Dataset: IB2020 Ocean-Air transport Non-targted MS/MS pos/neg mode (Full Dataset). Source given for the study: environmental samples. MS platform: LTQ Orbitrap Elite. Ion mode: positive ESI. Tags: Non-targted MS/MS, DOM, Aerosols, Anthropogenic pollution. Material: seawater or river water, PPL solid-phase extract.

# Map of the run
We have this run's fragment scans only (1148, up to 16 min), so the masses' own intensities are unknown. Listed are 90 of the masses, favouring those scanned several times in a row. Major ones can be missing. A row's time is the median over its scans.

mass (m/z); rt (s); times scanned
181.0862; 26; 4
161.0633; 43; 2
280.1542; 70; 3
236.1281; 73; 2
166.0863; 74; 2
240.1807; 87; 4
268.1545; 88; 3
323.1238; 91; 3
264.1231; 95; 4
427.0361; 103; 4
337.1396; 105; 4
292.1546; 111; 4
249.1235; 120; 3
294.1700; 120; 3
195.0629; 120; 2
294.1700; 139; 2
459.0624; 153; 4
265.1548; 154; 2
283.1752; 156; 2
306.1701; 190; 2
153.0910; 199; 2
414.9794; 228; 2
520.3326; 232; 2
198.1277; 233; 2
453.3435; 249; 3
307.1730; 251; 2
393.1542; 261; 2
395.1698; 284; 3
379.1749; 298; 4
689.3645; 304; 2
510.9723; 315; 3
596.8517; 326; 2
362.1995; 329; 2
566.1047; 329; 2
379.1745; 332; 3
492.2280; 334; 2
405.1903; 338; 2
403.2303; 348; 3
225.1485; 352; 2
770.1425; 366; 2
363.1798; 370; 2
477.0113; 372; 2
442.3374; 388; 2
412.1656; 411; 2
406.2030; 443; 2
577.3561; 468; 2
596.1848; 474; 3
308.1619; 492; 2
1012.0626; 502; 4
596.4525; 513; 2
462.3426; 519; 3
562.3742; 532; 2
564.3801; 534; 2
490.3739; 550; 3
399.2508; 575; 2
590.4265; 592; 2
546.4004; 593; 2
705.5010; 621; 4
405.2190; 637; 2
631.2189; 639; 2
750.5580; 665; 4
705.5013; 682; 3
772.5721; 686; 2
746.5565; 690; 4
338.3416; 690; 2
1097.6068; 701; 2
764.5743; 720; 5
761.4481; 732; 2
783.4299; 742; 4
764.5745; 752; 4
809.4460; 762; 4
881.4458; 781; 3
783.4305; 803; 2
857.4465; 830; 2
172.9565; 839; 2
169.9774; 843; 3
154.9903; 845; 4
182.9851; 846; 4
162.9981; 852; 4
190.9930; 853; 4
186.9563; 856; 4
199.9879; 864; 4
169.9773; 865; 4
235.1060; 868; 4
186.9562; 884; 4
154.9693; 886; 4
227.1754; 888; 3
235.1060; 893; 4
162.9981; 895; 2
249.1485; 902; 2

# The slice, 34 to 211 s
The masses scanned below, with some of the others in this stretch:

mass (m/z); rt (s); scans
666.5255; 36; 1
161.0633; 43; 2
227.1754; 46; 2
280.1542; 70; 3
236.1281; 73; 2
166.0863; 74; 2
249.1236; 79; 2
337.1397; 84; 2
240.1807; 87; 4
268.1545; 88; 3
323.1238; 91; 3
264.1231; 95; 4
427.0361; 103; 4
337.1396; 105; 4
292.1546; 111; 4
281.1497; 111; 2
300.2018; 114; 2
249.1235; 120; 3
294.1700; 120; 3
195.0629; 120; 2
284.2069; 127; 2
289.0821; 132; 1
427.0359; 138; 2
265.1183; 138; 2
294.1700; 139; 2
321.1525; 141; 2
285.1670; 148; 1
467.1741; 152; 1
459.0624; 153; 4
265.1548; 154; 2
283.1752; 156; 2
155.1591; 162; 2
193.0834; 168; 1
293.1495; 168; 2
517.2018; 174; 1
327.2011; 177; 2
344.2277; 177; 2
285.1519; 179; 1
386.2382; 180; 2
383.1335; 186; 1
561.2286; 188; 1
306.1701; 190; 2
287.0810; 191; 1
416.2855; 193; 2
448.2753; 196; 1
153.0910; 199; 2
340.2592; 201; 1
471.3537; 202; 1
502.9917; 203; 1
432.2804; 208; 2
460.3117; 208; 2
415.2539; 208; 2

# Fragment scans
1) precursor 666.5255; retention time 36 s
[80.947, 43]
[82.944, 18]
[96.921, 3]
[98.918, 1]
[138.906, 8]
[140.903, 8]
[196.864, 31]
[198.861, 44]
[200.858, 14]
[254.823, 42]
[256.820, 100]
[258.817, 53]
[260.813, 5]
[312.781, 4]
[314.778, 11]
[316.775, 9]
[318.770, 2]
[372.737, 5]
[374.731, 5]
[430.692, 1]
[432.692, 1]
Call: Likely inorganic or metal-containing ion.

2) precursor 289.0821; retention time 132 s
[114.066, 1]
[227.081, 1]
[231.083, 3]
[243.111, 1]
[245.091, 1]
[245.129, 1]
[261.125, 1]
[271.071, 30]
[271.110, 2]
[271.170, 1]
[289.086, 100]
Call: Mass differences fit H2O to 271.071. Candidate ion formulas, none certain: C14H13N2O5+, score 0.95. The first would be C14H12N2O5 as [M+H]+.

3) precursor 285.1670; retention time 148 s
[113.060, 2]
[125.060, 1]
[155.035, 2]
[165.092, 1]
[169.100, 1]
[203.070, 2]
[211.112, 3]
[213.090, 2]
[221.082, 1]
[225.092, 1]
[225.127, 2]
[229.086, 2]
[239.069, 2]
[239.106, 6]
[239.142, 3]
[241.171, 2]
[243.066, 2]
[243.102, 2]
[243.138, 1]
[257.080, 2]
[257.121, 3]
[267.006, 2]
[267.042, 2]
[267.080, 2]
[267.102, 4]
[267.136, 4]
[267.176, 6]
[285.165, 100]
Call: By mass alone: 169.100 C13H13+.

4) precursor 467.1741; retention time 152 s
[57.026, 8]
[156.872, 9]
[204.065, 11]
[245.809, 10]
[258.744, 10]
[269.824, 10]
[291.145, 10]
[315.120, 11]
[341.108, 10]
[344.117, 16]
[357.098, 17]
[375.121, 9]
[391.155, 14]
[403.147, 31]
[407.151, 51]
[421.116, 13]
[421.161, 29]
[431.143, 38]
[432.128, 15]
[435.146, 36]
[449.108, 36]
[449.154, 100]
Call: Mass differences fit CH4O to 435.146, C2H4O2 to 407.151.

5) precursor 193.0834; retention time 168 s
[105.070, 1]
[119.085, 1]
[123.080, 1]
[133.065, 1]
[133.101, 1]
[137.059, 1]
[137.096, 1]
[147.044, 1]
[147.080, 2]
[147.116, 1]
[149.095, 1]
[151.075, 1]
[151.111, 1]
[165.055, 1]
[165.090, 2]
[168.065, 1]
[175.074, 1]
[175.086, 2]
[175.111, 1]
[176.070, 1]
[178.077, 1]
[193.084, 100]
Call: Ion formula probably C9H14NaO3+. Possibly formed in the source.

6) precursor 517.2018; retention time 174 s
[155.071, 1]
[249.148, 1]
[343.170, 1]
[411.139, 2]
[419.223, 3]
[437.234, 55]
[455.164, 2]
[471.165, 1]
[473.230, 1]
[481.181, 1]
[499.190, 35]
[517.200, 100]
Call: Mass differences fit H2O to 499.190, HPO3 to 437.234. Peaks explained: 499.190 C18H37NaO12P+, 437.234 C18H38NaO10+, 419.223 C18H36NaO9+. Likely formula C18H39O13P ([M+Na]+, ion C18H39NaO13P+).
Ranked candidates for C18H39O13P [M+Na]+:
O=P(O)(O)OCCOCCOCCOCCOCCOCCOCCOCCOCCO (in silico) (16%)
something else (84%)

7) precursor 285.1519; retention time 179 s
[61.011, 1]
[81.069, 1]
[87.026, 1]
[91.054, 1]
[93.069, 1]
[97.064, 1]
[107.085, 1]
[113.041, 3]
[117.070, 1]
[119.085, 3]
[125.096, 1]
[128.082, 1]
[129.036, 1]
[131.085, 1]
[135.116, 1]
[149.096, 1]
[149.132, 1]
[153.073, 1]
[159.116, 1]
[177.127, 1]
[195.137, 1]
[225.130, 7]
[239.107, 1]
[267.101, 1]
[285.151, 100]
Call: Mass differences fit C2H4O2 to 225.130. Candidate ion formulas, none certain: C15H25O3S+, score 0.79. Under C15H25O3S+: assigned product ions: 225.130 C13H21OS+, 119.085 C9H11+, 113.041 C6H9S+.

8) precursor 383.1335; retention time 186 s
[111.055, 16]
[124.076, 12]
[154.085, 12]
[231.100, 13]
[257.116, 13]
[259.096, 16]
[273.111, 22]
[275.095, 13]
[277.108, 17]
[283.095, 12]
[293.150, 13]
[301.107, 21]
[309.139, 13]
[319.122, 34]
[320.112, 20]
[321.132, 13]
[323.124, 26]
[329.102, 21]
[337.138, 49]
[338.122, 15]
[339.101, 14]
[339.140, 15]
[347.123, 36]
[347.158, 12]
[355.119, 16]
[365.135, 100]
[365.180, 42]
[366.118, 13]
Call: Ion formula probably C18H23O9+. The call may need more than this one scan.

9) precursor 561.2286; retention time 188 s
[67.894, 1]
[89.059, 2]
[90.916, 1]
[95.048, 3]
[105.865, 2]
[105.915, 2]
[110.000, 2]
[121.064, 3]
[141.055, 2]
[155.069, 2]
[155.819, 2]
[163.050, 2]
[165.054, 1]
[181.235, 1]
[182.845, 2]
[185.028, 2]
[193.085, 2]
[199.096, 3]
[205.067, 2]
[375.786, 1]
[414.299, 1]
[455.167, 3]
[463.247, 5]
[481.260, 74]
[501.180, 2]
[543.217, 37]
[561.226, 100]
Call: Mass differences fit HPO3 to 481.260. Assigned ions: 543.217 C20H41NaO13P+, 481.260 C20H42NaO11+, 199.096 C10H15O4+, 95.048 C6H7O+. Likely formula C20H43O14P ([M+Na]+, ion C20H43NaO14P+).
Ranked candidates for C20H43O14P [M+Na]+:
O=P(O)(O)OCCOCCOCCOCCOCCOCCOCCOCCOCCOCCO (in silico) (16%)
something else (84%)

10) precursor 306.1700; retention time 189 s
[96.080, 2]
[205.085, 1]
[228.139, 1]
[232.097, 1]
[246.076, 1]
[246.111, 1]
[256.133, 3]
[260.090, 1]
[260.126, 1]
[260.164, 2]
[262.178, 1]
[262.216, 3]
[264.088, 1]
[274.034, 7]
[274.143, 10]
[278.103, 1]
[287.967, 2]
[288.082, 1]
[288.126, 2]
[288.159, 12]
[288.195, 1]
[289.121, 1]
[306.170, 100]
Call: Mass differences fit H2O to 288.159, CH4O to 274.143, CH2O2 to 260.164. Assigned product ions: 274.143 C16H20NO3+, 260.164 C16H22NO2+, 96.080 C6H10N+. Likely formula C17H23NO4 ([M+H]+, ion C17H24NO4+).

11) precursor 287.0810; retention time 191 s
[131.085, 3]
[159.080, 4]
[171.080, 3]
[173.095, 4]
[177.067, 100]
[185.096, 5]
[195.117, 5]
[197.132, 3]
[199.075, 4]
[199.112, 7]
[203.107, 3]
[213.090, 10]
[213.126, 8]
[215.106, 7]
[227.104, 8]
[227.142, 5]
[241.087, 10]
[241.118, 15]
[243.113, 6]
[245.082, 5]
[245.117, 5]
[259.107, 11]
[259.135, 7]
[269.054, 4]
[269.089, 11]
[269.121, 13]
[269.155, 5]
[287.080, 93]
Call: Ion formula probably C9H21O6P2+.
Ranked candidates for C9H20O6P2 [M+H]+:
CCC1(COP(C)(=O)OC)COP(C)(=O)OC1 (38%)
something else (62%)

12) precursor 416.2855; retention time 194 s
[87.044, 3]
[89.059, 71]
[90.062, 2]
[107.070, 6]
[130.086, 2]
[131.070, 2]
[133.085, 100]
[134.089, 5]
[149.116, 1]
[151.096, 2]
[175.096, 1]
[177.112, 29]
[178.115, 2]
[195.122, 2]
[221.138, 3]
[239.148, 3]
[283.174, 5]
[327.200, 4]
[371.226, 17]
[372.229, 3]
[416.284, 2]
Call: Mass differences fit C2H7N to 371.226. Assigned product ions: 371.226 C16H35O9+, 283.174 C12H27O7+, 177.112 C8H17O4+, 133.085 C6H13O3+, 107.070 C4H11O3+, 89.059 C4H9O2+. Likely formula C18H38O9 ([M+NH4]+, ion C18H42NO9+).
Ranked candidates for C18H38O9 [M+NH4]+:
3,6,9,12,15,18,21,24-octaoxahexacosan-1-ol, CCOCCOCCOCCOCCOCCOCCOCCOCCO (41%)
something else (59%)

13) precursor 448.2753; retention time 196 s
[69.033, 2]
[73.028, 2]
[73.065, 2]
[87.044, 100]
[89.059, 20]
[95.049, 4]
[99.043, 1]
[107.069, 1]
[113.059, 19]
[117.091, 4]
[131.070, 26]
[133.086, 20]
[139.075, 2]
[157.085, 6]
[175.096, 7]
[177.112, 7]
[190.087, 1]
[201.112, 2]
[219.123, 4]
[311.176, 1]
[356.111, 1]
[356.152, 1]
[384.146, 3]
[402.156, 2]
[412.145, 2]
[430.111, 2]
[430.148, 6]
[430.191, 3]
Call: Fragment formulas: 177.112 C8H17O4+, 133.086 C6H13O3+, 131.070 C6H11O3+, 113.059 C6H9O2+, 89.059 C4H9O2+, 87.044 C4H7O2+. Ion formula probably C18H42NO11+.

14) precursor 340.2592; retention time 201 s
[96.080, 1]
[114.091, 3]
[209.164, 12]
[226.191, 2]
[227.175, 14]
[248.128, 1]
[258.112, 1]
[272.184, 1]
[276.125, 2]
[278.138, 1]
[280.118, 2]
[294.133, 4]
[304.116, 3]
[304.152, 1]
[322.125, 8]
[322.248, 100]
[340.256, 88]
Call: Mass differences fit H2O to 322.248. Candidate ion formulas, none certain: C18H34N3O3+, score 0.93. The first would be C18H33N3O3 as [M+H]+. Under C18H34N3O3+: fragment formulas: 322.248 C18H32N3O2+, 227.175 C12H23N2O2+, 209.164 C12H21N2O+.

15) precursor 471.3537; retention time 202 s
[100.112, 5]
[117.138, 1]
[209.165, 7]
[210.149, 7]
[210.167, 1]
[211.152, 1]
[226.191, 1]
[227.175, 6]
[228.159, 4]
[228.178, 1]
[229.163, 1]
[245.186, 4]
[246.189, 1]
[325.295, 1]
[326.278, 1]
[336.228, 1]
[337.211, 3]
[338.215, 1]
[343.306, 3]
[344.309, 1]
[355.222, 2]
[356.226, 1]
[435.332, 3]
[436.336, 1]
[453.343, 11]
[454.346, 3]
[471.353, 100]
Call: Assigned ions: 453.343 C24H45N4O4+, 245.186 C12H25N2O3+, 227.175 C12H23N2O2+, 210.149 C12H20NO2+, 209.165 C12H21N2O+, 100.112 C6H14N+. Likely formula C24H46N4O5 ([M+H]+, ion C24H47N4O5+).

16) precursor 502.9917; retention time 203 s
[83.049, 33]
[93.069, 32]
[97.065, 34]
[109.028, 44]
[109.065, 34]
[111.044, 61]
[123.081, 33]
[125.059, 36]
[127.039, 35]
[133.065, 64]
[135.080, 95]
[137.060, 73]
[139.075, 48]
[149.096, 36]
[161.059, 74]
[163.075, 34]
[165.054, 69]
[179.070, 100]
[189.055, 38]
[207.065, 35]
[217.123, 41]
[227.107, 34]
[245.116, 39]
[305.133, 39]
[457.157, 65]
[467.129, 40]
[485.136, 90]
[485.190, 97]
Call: By mass alone: 135.080 C9H11O+, 127.039 C6H7O3+, 125.059 C7H9O2+, 111.044 C6H7O2+, 109.028 C6H5O2+.

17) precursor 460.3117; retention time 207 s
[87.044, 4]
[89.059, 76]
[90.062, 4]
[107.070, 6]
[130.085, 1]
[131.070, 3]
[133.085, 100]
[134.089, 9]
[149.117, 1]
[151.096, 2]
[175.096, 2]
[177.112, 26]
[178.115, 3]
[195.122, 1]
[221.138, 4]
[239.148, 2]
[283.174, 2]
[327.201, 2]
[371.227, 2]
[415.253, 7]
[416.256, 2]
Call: Peaks explained: 177.112 C8H17O4+, 133.085 C6H13O3+, 89.059 C4H9O2+. [M+NH4]+ of C20H42O10; best candidate, uncertain: PEG-10EO, CCOCCOCCOCCOCCOCCOCCOCCOCCOCCO. Likely class: Organooxygen compounds.
Ranked candidates for C20H42O10 [M+NH4]+:
PEG-10EO, CCOCCOCCOCCOCCOCCOCCOCCOCCOCCO (55%)
something else (45%)

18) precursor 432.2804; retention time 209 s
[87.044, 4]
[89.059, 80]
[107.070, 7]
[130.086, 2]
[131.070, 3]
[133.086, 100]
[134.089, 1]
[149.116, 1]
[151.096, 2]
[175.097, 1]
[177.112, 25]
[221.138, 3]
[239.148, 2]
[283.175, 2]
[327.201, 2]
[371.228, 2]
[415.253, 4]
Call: [M+NH4]+ of C18H38O10, probably Nonaethylene glycol, OCCOCCOCCOCCOCCOCCOCCOCCOCCO.
Ranked candidates for C18H38O10 [M+NH4]+:
Nonaethylene glycol, OCCOCCOCCOCCOCCOCCOCCOCCOCCO (88%)
something else (12%)

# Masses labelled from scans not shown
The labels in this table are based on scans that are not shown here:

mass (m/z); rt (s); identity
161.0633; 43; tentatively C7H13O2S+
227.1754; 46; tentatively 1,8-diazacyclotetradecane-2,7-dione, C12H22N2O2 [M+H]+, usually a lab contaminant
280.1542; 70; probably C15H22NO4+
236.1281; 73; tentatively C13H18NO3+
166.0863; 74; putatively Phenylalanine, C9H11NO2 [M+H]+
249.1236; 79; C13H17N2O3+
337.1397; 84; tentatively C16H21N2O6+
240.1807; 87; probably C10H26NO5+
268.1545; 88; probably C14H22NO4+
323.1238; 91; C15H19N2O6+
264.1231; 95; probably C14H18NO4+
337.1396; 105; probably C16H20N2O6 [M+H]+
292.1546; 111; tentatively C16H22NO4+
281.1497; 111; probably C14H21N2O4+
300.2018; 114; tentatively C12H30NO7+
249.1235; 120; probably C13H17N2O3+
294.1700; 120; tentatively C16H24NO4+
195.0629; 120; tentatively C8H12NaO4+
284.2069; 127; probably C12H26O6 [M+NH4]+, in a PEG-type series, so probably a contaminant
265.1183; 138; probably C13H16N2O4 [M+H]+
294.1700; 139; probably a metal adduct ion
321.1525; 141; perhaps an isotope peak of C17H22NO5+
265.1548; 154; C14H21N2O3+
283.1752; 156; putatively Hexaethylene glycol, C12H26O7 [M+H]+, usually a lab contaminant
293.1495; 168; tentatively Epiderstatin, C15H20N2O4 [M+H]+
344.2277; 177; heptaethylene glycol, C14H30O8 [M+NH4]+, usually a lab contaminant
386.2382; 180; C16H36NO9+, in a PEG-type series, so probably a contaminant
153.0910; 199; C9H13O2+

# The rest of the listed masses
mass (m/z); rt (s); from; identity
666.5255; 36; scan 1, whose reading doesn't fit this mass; no label
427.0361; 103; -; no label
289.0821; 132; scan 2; no label
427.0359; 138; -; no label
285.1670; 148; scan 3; no label
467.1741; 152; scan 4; no label
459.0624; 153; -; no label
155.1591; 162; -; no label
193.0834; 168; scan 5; tentatively C9H14NaO3+
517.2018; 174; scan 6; probably C18H39O13P [M+Na]+
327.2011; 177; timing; probably [M+H]+ of the molecule that gives 344.2277 (heptaethylene glycol), usually a lab contaminant
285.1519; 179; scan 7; no label
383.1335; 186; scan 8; tentatively C18H23O9+
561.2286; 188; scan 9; probably C20H43O14P [M+Na]+
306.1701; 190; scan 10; probably C17H23NO4 [M+H]+
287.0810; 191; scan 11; tentatively C9H21O6P2+
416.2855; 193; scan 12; probably C18H38O9 [M+NH4]+, in a PEG-type series, so probably a contaminant
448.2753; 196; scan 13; tentatively C18H42NO11+
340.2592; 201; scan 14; no label
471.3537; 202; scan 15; probably C24H46N4O5 [M+H]+
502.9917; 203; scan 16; no label
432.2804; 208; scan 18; likely Nonaethylene glycol, C18H38O10 [M+NH4]+, usually a lab contaminant
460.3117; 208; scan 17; tentatively PEG-10EO, C20H42O10 [M+NH4]+, usually a lab contaminant
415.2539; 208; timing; probably [M+H]+ of the molecule that gives 432.2804 (likely Nonaethylene glycol), usually a lab contaminant

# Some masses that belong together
- At 177 s, 2 masses probably come from one molecule, heptaethylene glycol (C14H30O8), usually a lab contaminant: 344.2277 [M+NH4]+ and 327.2011 [M+H]+.
- At 208 s, 2 masses probably come from one molecule, likely Nonaethylene glycol (C18H38O10), usually a lab contaminant: 432.2804 [M+NH4]+ and 415.2539 [M+H]+.